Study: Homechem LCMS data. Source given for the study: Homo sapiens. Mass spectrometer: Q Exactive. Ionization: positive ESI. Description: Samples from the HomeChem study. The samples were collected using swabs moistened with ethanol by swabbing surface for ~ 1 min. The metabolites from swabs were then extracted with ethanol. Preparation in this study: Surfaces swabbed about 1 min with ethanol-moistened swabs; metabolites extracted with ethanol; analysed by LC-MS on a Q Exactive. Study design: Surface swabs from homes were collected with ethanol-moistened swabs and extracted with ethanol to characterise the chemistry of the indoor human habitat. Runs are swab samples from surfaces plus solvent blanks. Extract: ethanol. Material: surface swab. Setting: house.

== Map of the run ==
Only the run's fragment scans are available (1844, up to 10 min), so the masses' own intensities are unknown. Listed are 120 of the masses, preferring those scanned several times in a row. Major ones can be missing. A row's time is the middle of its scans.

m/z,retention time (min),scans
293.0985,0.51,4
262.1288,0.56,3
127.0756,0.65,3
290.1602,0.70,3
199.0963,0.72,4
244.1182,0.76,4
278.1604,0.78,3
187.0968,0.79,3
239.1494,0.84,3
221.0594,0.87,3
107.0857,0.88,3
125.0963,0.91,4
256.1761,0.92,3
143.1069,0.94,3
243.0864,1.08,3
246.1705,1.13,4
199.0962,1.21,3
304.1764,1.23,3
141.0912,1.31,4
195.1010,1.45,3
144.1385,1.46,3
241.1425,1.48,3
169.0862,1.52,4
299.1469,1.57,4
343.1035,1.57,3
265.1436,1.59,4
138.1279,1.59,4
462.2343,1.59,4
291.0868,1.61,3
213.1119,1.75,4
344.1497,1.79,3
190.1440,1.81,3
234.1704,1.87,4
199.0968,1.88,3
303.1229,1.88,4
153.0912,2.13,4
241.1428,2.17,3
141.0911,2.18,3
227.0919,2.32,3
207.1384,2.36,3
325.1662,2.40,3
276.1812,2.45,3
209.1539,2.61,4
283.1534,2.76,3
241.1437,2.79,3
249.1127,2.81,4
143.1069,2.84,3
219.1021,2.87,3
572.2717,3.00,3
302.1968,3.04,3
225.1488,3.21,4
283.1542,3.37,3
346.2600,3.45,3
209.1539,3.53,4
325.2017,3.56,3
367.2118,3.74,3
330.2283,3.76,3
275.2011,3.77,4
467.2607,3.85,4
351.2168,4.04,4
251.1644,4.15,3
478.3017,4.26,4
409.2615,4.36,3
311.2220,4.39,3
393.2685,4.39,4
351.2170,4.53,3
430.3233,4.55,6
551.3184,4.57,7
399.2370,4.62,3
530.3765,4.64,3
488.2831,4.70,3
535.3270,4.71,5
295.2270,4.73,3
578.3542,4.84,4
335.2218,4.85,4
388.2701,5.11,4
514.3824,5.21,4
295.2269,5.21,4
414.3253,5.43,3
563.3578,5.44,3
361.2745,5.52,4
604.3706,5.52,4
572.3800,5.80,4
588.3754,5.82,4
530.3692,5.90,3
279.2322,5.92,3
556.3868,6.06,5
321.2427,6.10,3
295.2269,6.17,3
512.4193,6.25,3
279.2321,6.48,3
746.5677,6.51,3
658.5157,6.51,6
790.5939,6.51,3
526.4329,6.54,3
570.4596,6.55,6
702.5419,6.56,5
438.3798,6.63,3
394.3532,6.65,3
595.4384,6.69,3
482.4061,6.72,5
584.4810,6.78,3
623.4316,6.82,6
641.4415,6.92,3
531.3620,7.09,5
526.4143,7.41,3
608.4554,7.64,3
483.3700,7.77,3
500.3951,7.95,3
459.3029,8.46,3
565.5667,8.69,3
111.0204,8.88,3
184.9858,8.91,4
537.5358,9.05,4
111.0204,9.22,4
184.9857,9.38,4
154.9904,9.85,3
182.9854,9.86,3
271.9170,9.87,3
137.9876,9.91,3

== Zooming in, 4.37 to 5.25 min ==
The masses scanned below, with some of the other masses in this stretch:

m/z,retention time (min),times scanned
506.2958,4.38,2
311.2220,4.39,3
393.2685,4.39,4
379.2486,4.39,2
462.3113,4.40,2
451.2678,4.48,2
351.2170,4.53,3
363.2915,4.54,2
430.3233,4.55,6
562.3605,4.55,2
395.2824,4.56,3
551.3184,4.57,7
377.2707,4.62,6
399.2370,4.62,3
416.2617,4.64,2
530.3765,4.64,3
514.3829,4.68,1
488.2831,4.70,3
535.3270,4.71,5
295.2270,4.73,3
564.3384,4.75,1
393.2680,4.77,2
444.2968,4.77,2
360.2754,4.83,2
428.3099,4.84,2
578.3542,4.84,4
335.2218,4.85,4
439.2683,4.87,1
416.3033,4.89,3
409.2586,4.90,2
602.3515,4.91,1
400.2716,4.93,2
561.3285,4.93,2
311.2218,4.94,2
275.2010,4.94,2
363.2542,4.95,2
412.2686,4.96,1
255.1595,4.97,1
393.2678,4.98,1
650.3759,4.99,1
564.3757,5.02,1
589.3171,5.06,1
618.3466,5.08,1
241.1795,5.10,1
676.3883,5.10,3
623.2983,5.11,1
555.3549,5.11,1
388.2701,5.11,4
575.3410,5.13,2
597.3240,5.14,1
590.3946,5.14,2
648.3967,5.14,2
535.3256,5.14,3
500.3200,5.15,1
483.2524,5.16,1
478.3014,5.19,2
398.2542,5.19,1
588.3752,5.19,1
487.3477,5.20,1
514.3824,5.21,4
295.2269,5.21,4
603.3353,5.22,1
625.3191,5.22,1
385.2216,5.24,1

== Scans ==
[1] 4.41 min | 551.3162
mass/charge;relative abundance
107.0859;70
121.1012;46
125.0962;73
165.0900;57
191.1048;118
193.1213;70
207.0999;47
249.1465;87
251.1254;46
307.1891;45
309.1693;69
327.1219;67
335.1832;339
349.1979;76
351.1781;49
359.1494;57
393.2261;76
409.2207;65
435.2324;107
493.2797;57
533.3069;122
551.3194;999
Best ion formula, uncertain: C28H48NaO9+.
Peak assignments:
  107.0859 = C8H11+
  191.1048 = C10H16NaO2+
  207.0999 = C10H16NaO3+
  249.1465 = C13H22NaO3+
  251.1254 = C12H20NaO4+
  307.1891 = C16H28NaO4+
  309.1693 = C17H25O5+
  335.1832 = C17H28NaO5+
  349.1979 = C18H30NaO5+
  351.1781 = C17H28NaO6+
  533.3069 = C28H46NaO8+ (loss of H2O)
  551.3194 = C28H48NaO9+ (precursor)

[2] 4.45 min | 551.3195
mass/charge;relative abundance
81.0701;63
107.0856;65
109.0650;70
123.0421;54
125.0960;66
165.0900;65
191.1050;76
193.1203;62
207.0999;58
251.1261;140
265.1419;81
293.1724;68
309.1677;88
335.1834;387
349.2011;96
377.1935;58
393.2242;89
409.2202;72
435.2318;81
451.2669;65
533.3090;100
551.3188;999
Best ion formula, uncertain: C28H48NaO9+.
Peak assignments:
  81.0701 = C6H9+
  107.0856 = C8H11+
  109.0650 = C7H9O+
  123.0421 = C5H8NaO2+
  191.1050 = C10H16NaO2+
  193.1203 = C10H18NaO2+
  207.0999 = C10H16NaO3+
  251.1261 = C12H20NaO4+
  265.1419 = C13H22NaO4+
  293.1724 = C15H26NaO4+
  309.1677 = C15H26NaO5+
  335.1834 = C17H28NaO5+
  349.2011 = C20H29O5+
  377.1935 = C19H30NaO6+ (loss of C9H18O3)
  393.2242 = C20H34NaO6+ (loss of C8H14O3)
  409.2202 = C20H34NaO7+ (loss of C8H14O2)
  451.2669 = C23H40NaO7+ (loss of C5H8O2)
  533.3090 = C28H46NaO8+ (loss of H2O)
  551.3188 = C28H48NaO9+ (precursor)

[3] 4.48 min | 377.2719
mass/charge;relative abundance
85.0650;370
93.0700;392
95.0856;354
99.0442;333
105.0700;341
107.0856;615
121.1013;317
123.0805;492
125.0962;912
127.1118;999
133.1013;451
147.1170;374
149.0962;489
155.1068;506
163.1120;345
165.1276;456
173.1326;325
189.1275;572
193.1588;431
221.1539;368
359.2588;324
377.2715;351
Tentative formulas, best first: C20H41O4S+ 0.88. The first would be C20H40O4S as [M+H]+. Assuming C20H41O4S+: peaks explained: 193.1588 C13H21O+, 189.1275 C13H17O+, 173.1326 C13H17+, 165.1276 C11H17O+, 163.1120 C11H15O+, 155.1068 C9H15O2+, 147.1170 C11H15+, 127.1118 C8H15O+, 107.0856 C8H11+, 105.0700 C8H9+, 99.0442 C5H7O2+, 95.0856 C7H11+, 93.0700 C7H9+, 85.0650 C5H9O+.

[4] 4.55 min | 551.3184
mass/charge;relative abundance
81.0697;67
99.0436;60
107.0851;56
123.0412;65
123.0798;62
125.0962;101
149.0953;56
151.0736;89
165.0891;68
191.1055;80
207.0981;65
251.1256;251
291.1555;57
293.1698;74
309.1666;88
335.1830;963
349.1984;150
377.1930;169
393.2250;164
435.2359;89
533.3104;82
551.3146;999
Low-mass fragments fit 107.0851 C8H11+, 81.0697 C6H9+.

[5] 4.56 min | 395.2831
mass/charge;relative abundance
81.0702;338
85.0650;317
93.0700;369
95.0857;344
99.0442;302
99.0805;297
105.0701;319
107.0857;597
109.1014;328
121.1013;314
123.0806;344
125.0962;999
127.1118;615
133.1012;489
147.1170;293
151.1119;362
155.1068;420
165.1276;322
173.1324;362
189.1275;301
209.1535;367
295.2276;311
Tentative formulas, best first: C20H43O5S+ 0.59. The first would be C20H42O5S as [M+H]+. Assuming C20H43O5S+: peaks explained: 295.2276 C18H31O3+, 209.1535 C13H21O2+, 189.1275 C13H17O+, 173.1324 C13H17+, 165.1276 C11H17O+, 155.1068 C9H15O2+, 151.1119 C10H15O+, 147.1170 C11H15+, 127.1118 C8H15O+, 109.1014 C8H13+, 107.0857 C8H11+, 105.0701 C8H9+, 99.0805 C6H11O+, 99.0442 C5H7O2+, 95.0857 C7H11+, 93.0700 C7H9+, 85.0650 C5H9O+, 81.0702 C6H9+.

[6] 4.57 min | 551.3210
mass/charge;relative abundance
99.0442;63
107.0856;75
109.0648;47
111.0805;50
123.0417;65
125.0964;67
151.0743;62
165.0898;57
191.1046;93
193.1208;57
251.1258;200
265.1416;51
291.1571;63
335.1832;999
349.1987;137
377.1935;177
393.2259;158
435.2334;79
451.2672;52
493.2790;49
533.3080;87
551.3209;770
Best ion formula, uncertain: C28H48NaO9+.
Peak assignments:
  99.0442 = C5H7O2+
  107.0856 = C8H11+
  109.0648 = C7H9O+
  111.0805 = C7H11O+
  123.0417 = C5H8NaO2+
  191.1046 = C10H16NaO2+
  193.1208 = C10H18NaO2+
  251.1258 = C12H20NaO4+
  265.1416 = C13H22NaO4+
  291.1571 = C15H24NaO4+
  335.1832 = C17H28NaO5+
  349.1987 = C18H30NaO5+
  377.1935 = C19H30NaO6+ (loss of C9H18O3)
  451.2672 = C23H40NaO7+ (loss of C5H8O2)
  533.3080 = C28H46NaO8+ (loss of H2O)
  551.3209 = C28H48NaO9+ (precursor)

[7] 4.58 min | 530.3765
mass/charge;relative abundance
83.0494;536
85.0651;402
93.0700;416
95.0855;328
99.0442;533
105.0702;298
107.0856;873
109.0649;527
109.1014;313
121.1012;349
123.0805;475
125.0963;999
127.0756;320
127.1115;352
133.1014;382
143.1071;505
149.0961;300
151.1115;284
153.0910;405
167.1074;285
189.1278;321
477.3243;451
Tentative formulas, best first: C32H53NO3P+ 0.70. Assuming C32H53NO3P+: assigned ions: 109.1014 C8H13+, 107.0856 C8H11+, 105.0702 C8H9+, 95.0855 C7H11+, 93.0700 C7H9+.

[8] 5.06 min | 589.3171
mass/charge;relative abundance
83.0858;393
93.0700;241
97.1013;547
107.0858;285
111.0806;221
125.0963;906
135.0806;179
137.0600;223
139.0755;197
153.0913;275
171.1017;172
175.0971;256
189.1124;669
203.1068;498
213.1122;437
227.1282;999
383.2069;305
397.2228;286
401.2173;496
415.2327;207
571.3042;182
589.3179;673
Low-mass fragments fit 111.0806 C7H11O+, 107.0858 C8H11+, 97.1013 C7H13+, 93.0700 C7H9+, 83.0858 C6H11+. Tentative formulas, best first: C29H50O10P+ 0.27.

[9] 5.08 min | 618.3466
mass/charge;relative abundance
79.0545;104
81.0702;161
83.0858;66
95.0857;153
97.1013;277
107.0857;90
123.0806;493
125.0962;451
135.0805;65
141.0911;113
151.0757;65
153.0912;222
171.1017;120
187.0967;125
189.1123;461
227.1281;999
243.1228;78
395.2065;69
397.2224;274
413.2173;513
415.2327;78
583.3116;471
Low-mass fragments fit 141.0911 C8H13O2+, 107.0857 C8H11+, 97.1013 C7H13+, 95.0857 C7H11+, 83.0858 C6H11+, 81.0702 C6H9+, 79.0545 C6H7+. Tentative formulas, best first: C30H52NO12+ 0.14.

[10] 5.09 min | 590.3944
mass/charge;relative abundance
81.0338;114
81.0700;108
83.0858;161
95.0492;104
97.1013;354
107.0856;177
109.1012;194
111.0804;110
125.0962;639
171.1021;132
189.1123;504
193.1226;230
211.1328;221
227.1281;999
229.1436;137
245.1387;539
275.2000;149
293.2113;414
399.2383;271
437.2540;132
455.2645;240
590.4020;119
Low-mass fragments fit 171.1021 C9H15O3+, 109.1012 C8H13+, 107.0856 C8H11+, 97.1013 C7H13+, 95.0492 C6H7O+, 83.0858 C6H11+, 81.0700 C6H9+, 81.0338 C5H5O+.

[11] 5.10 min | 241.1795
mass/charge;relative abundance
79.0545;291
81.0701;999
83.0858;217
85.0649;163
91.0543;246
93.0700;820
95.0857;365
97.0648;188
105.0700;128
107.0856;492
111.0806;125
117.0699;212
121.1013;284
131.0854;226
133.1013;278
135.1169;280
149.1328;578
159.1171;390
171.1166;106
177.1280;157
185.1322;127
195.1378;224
Tentatively the lipid FA 12:2;O ethyl ester (C14H24O3, [M+H]+).
Peak assignments:
  79.0545 = C6H7+ (loss of C8H18O3)
  81.0701 = C6H9+ (loss of C8H16O3)
  83.0858 = C6H11+ (loss of C8H14O3)
  85.0649 = C5H9O+ (loss of C9H16O2)
  91.0543 = C7H7+
  93.0700 = C7H9+ (loss of C7H16O3)
  95.0857 = C7H11+ (loss of C7H14O3)
  97.0648 = C6H9O+ (loss of C8H16O2)
  105.0700 = C8H9+
  107.0856 = C8H11+ (loss of C6H14O3)
  111.0806 = C7H11O+ (loss of C7H14O2)
  117.0699 = C9H9+
  131.0854 = C10H11+
  135.1169 = C10H15+ (loss of C4H10O3)
  149.1328 = C11H17+ (loss of C3H8O3)
  159.1171 = C12H15+
  171.1166 = C13H15+
  177.1280 = C12H17O+
  195.1378 = C12H19O2+ (loss of C2H6O)

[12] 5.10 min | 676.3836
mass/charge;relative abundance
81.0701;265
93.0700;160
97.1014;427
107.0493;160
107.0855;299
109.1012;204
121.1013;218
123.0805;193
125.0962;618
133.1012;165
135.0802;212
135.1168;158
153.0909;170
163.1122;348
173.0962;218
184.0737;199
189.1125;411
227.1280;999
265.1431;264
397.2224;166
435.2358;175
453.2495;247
Low-mass fragments fit 163.1122 C11H15O+, 135.1168 C10H15+, 109.1012 C8H13+, 107.0855 C8H11+, 107.0493 C7H7O+, 97.1014 C7H13+, 93.0700 C7H9+, 81.0701 C6H9+.

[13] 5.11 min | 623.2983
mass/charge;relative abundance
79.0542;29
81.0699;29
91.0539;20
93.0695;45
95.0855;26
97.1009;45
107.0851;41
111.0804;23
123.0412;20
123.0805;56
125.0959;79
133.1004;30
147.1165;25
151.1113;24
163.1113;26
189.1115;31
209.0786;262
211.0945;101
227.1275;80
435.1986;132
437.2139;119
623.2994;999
Low-mass fragments fit 147.1165 C11H15+, 107.0851 C8H11+, 97.1009 C7H13+, 95.0855 C7H11+, 93.0695 C7H9+, 91.0539 C7H7+, 81.0699 C6H9+, 79.0542 C6H7+.

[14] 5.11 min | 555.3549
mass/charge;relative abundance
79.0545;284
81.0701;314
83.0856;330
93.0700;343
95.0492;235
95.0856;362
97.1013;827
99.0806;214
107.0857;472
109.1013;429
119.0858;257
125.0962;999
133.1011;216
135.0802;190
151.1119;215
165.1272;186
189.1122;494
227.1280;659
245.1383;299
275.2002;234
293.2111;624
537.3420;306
Best ion formula, uncertain: C30H51O9+.
Peak assignments:
  79.0545 = C6H7+
  81.0701 = C6H9+
  83.0856 = C6H11+
  93.0700 = C7H9+
  95.0492 = C6H7O+
  95.0856 = C7H11+
  97.1013 = C7H13+
  99.0806 = C6H11O+
  107.0857 = C8H11+
  109.1013 = C8H13+
  119.0858 = C9H11+
  151.1119 = C10H15O+
  165.1272 = C11H17O+
  189.1122 = C9H17O4+
  227.1280 = C12H19O4+
  245.1383 = C12H21O5+
  275.2002 = C18H27O2+
  293.2111 = C18H29O3+
  537.3420 = C30H49O8+ (loss of H2O)

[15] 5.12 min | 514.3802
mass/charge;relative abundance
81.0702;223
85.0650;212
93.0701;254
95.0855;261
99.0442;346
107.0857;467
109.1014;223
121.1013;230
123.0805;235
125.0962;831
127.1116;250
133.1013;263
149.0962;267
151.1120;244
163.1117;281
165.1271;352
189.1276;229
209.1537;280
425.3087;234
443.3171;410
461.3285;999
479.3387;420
Low-mass fragments fit 151.1120 C10H15O+, 109.1014 C8H13+, 107.0857 C8H11+, 99.0442 C5H7O2+, 95.0855 C7H11+, 93.0701 C7H9+, 85.0650 C5H9O+, 81.0702 C6H9+.

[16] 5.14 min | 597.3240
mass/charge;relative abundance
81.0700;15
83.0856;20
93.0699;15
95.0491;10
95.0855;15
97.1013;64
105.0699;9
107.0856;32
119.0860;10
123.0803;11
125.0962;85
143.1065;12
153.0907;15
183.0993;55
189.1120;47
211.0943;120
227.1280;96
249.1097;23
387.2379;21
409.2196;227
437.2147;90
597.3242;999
Best ion formula, uncertain: C29H50NaO11+.
Peak assignments:
  81.0700 = C6H9+
  83.0856 = C6H11+
  93.0699 = C7H9+
  95.0491 = C6H7O+
  95.0855 = C7H11+
  97.1013 = C7H13+
  105.0699 = C8H9+
  107.0856 = C8H11+
  119.0860 = C9H11+
  143.1065 = C8H15O2+
  153.0907 = C9H13O2+
  183.0993 = C8H16NaO3+
  189.1120 = C9H17O4+
  211.0943 = C9H16NaO4+
  227.1280 = C12H19O4+
  249.1097 = C12H18NaO4+
  387.2379 = C20H35O7+
  409.2196 = C20H34NaO7+ (loss of C9H16O4)
  437.2147 = C21H34NaO8+ (loss of C8H16O3)
  597.3242 = C29H50NaO11+ (precursor)

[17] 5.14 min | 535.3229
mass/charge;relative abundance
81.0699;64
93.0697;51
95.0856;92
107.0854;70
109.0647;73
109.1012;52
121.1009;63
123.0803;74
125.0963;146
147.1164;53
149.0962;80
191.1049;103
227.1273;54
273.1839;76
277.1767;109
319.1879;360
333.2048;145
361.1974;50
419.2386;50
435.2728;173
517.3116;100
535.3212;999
Neutral losses: H2O to 517.3116. Low-mass fragments fit 147.1164 C11H15+, 109.1012 C8H13+, 107.0854 C8H11+, 95.0856 C7H11+, 93.0697 C7H9+, 81.0699 C6H9+. Tentative formulas, best first: C28H48NaO8+ 0.08.

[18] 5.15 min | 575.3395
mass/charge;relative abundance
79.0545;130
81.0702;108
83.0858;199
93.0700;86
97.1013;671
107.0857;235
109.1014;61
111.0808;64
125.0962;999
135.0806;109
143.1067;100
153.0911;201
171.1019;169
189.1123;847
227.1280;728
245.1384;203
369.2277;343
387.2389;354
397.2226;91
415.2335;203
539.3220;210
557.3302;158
Best ion formula, uncertain: C29H51O11+.
Peak assignments:
  79.0545 = C6H7+
  81.0702 = C6H9+
  83.0858 = C6H11+
  93.0700 = C7H9+
  97.1013 = C7H13+
  107.0857 = C8H11+
  109.1014 = C8H13+
  111.0808 = C7H11O+
  143.1067 = C8H15O2+
  153.0911 = C9H13O2+
  171.1019 = C9H15O3+
  189.1123 = C9H17O4+
  227.1280 = C12H19O4+
  245.1384 = C12H21O5+
  369.2277 = C20H33O6+
  387.2389 = C20H35O7+ (loss of C9H16O4)
  397.2226 = C21H33O7+ (loss of C8H18O4)
  415.2335 = C21H35O8+ (loss of C8H16O3)
  539.3220 = C29H47O9+ (loss of 2 H2O)
  557.3302 = C29H49O10+ (loss of H2O)

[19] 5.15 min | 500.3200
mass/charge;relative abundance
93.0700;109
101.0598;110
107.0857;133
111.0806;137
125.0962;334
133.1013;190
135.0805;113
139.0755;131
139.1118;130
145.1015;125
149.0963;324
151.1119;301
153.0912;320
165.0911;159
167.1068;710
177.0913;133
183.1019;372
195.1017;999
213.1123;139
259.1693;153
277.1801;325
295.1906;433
C26H46NO8+; most likely C26H42O8 as [M+NH4]+. No structure assigned. This scan alone may not settle the call.
Peak assignments:
  93.0700 = C7H9+
  101.0598 = C5H9O2+
  107.0857 = C8H11+
  111.0806 = C7H11O+
  139.0755 = C8H11O2+
  139.1118 = C9H15O+
  145.1015 = C11H13+
  151.1119 = C10H15O+
  153.0912 = C9H13O2+
  165.0911 = C10H13O2+
  167.1068 = C10H15O2+
  177.0913 = C11H13O2+
  183.1019 = C10H15O3+
  195.1017 = C11H15O3+
  213.1123 = C11H17O4+
  259.1693 = C17H23O2+
  277.1801 = C17H25O3+
  295.1906 = C17H27O4+

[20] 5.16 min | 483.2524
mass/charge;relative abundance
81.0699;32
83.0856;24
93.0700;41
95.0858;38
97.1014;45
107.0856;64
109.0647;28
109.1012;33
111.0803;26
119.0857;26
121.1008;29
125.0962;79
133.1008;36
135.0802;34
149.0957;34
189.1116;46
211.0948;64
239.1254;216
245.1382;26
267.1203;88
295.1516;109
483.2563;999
Low-mass fragments fit 119.0857 C9H11+, 109.1012 C8H13+, 107.0856 C8H11+, 97.1014 C7H13+, 95.0858 C7H11+, 93.0700 C7H9+, 83.0856 C6H11+, 81.0699 C6H9+.

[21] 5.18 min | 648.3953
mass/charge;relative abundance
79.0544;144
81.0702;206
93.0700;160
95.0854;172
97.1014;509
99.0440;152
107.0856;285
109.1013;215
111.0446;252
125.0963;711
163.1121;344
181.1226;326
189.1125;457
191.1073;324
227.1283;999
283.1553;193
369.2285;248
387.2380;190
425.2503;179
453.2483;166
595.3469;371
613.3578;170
C32H58NO12+; most likely C32H54O12 as [M+NH4]+. No structure assigned.
Peak assignments:
  79.0544 = C6H7+
  81.0702 = C6H9+
  93.0700 = C7H9+
  95.0854 = C7H11+
  97.1014 = C7H13+
  99.0440 = C5H7O2+
  107.0856 = C8H11+
  109.1013 = C8H13+
  111.0446 = C6H7O2+
  163.1121 = C11H15O+
  181.1226 = C11H17O2+
  189.1125 = C9H17O4+
  191.1073 = C12H15O2+
  227.1283 = C12H19O4+
  283.1553 = C15H23O5+
  369.2285 = C20H33O6+
  387.2380 = C20H35O7+
  595.3469 = C32H51O10+ (loss of 2 H2O + NH3)
  613.3578 = C32H53O11+ (loss of H2O + NH3)

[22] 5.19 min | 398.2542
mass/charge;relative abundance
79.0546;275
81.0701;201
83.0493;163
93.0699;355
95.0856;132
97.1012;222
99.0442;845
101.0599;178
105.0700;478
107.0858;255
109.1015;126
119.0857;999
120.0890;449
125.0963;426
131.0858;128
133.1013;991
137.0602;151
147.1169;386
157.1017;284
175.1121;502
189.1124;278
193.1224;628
Best ion formula, uncertain: C21H36NO6+.
Peak assignments:
  79.0546 = C6H7+
  81.0701 = C6H9+
  83.0493 = C5H7O+
  93.0699 = C7H9+
  95.0856 = C7H11+
  97.1012 = C7H13+
  99.0442 = C5H7O2+
  101.0599 = C5H9O2+
  105.0700 = C8H9+
  107.0858 = C8H11+
  109.1015 = C8H13+
  119.0857 = C9H11+
  131.0858 = C10H11+
  137.0602 = C8H9O2+
  147.1169 = C11H15+
  157.1017 = C12H13+
  175.1121 = C12H15O+
  189.1124 = C9H17O4+
  193.1224 = C12H17O2+

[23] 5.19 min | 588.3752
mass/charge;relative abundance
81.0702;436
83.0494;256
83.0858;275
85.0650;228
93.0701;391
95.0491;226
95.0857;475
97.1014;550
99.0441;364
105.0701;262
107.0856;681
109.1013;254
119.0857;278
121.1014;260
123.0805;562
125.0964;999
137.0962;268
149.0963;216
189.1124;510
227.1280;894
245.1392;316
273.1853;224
C30H54NO10+; most likely C30H50O10 as [M+NH4]+. No structure assigned. This scan alone may not settle the call.
Peak assignments:
  81.0702 = C6H9+
  83.0494 = C5H7O+
  83.0858 = C6H11+
  85.0650 = C5H9O+
  93.0701 = C7H9+
  95.0491 = C6H7O+
  95.0857 = C7H11+
  97.1014 = C7H13+
  99.0441 = C5H7O2+
  105.0701 = C8H9+
  107.0856 = C8H11+
  109.1013 = C8H13+
  119.0857 = C9H11+
  137.0962 = C9H13O+
  189.1124 = C9H17O4+
  227.1280 = C12H19O4+
  245.1392 = C12H21O5+
  273.1853 = C18H25O2+

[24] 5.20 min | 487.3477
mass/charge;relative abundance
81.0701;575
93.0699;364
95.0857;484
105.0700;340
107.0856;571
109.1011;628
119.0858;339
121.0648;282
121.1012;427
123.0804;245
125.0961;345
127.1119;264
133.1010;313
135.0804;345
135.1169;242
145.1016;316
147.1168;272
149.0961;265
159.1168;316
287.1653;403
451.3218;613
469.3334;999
Low-mass fragments fit 159.1168 C12H15+, 147.1168 C11H15+, 145.1016 C11H13+, 135.1169 C10H15+, 127.1119 C8H15O+, 119.0858 C9H11+, 109.1011 C8H13+, 107.0856 C8H11+, 105.0700 C8H9+, 95.0857 C7H11+, 93.0699 C7H9+, 81.0701 C6H9+.

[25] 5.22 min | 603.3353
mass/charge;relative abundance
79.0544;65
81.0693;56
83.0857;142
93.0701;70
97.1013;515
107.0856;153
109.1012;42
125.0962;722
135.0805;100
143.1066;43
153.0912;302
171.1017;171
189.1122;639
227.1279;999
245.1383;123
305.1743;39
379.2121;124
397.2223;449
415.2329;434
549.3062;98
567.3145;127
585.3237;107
Best ion formula, uncertain: C30H51O12+.
Peak assignments:
  79.0544 = C6H7+
  81.0693 = C6H9+
  83.0857 = C6H11+
  93.0701 = C7H9+
  97.1013 = C7H13+
  107.0856 = C8H11+
  109.1012 = C8H13+
  143.1066 = C8H15O2+
  153.0912 = C9H13O2+
  171.1017 = C9H15O3+
  189.1122 = C9H17O4+
  227.1279 = C12H19O4+
  245.1383 = C12H21O5+
  379.2121 = C21H31O6+
  397.2223 = C21H33O7+
  415.2329 = C21H35O8+ (loss of C9H16O4)
  549.3062 = C30H45O9+ (loss of 3 H2O)
  567.3145 = C30H47O10+ (loss of 2 H2O)

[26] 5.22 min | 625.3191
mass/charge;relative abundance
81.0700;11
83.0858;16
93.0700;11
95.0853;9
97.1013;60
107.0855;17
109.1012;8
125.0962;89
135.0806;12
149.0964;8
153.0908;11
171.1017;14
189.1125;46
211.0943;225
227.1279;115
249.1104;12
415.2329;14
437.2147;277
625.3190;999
Best ion formula, uncertain: C30H50NaO12+.
Peak assignments:
  81.0700 = C6H9+
  83.0858 = C6H11+
  97.1013 = C7H13+
  107.0855 = C8H11+
  153.0908 = C9H13O2+
  171.1017 = C9H15O3+
  189.1125 = C9H17O4+
  211.0943 = C9H16NaO4+
  227.1279 = C12H19O4+
  249.1104 = C12H18NaO4+
  415.2329 = C21H35O8+
  437.2147 = C21H34NaO8+ (loss of C9H16O4)
  625.3190 = C30H50NaO12+ (precursor)

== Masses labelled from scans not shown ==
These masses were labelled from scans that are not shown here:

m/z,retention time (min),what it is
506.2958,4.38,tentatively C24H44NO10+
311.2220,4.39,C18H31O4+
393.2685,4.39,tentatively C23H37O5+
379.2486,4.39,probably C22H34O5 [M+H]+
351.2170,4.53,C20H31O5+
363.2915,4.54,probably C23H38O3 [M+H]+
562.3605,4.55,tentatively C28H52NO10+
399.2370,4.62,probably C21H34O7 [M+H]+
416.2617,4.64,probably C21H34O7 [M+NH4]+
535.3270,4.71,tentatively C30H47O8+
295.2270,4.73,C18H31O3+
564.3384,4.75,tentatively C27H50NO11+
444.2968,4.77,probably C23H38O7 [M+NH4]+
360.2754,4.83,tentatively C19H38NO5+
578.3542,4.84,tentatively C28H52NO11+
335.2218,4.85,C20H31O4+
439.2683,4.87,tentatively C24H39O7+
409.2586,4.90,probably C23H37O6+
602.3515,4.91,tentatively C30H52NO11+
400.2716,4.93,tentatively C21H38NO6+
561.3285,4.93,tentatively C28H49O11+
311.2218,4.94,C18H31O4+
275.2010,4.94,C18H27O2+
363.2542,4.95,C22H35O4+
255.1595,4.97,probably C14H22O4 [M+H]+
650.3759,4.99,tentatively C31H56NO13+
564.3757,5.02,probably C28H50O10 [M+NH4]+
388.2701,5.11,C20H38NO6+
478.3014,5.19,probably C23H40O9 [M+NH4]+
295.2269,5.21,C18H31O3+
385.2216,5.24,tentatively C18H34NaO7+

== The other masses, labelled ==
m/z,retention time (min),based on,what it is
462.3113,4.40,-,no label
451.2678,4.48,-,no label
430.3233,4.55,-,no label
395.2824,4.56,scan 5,no label
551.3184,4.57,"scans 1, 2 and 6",tentatively C28H48NaO9+
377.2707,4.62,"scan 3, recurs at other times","no label (perhaps background, or a peak's tail)"
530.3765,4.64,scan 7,no label
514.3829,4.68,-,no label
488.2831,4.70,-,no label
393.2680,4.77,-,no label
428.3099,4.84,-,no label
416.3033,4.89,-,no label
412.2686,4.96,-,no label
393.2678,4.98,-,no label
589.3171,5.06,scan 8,no label
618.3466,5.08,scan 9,no label
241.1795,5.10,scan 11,"tentatively FA 12:2;O ethyl ester, C14H24O3 [M+H]+"
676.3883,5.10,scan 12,no label
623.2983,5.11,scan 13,no label
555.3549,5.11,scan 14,tentatively C30H51O9+
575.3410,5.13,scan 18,tentatively C29H51O11+
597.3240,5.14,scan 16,tentatively C29H50NaO11+
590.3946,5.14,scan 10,no label
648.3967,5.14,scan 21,probably C32H54O12 [M+NH4]+
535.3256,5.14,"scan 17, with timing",probably [M+H-2H2O]+ of the molecule that gives 588.3752 (C30H50O10)
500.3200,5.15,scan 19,probably C26H42O8 [M+NH4]+
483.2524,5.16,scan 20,no label
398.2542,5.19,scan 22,tentatively C21H36NO6+
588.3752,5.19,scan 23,probably C30H50O10 [M+NH4]+
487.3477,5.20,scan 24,no label
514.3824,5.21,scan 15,no label
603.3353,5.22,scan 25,tentatively C30H51O12+
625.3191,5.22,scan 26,tentatively C30H50NaO12+

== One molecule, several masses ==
- At 5.19 min, 2 masses probably come from one molecule, C30H50O10: 588.3752 [M+NH4]+ and 535.3256 [M+H-2H2O]+.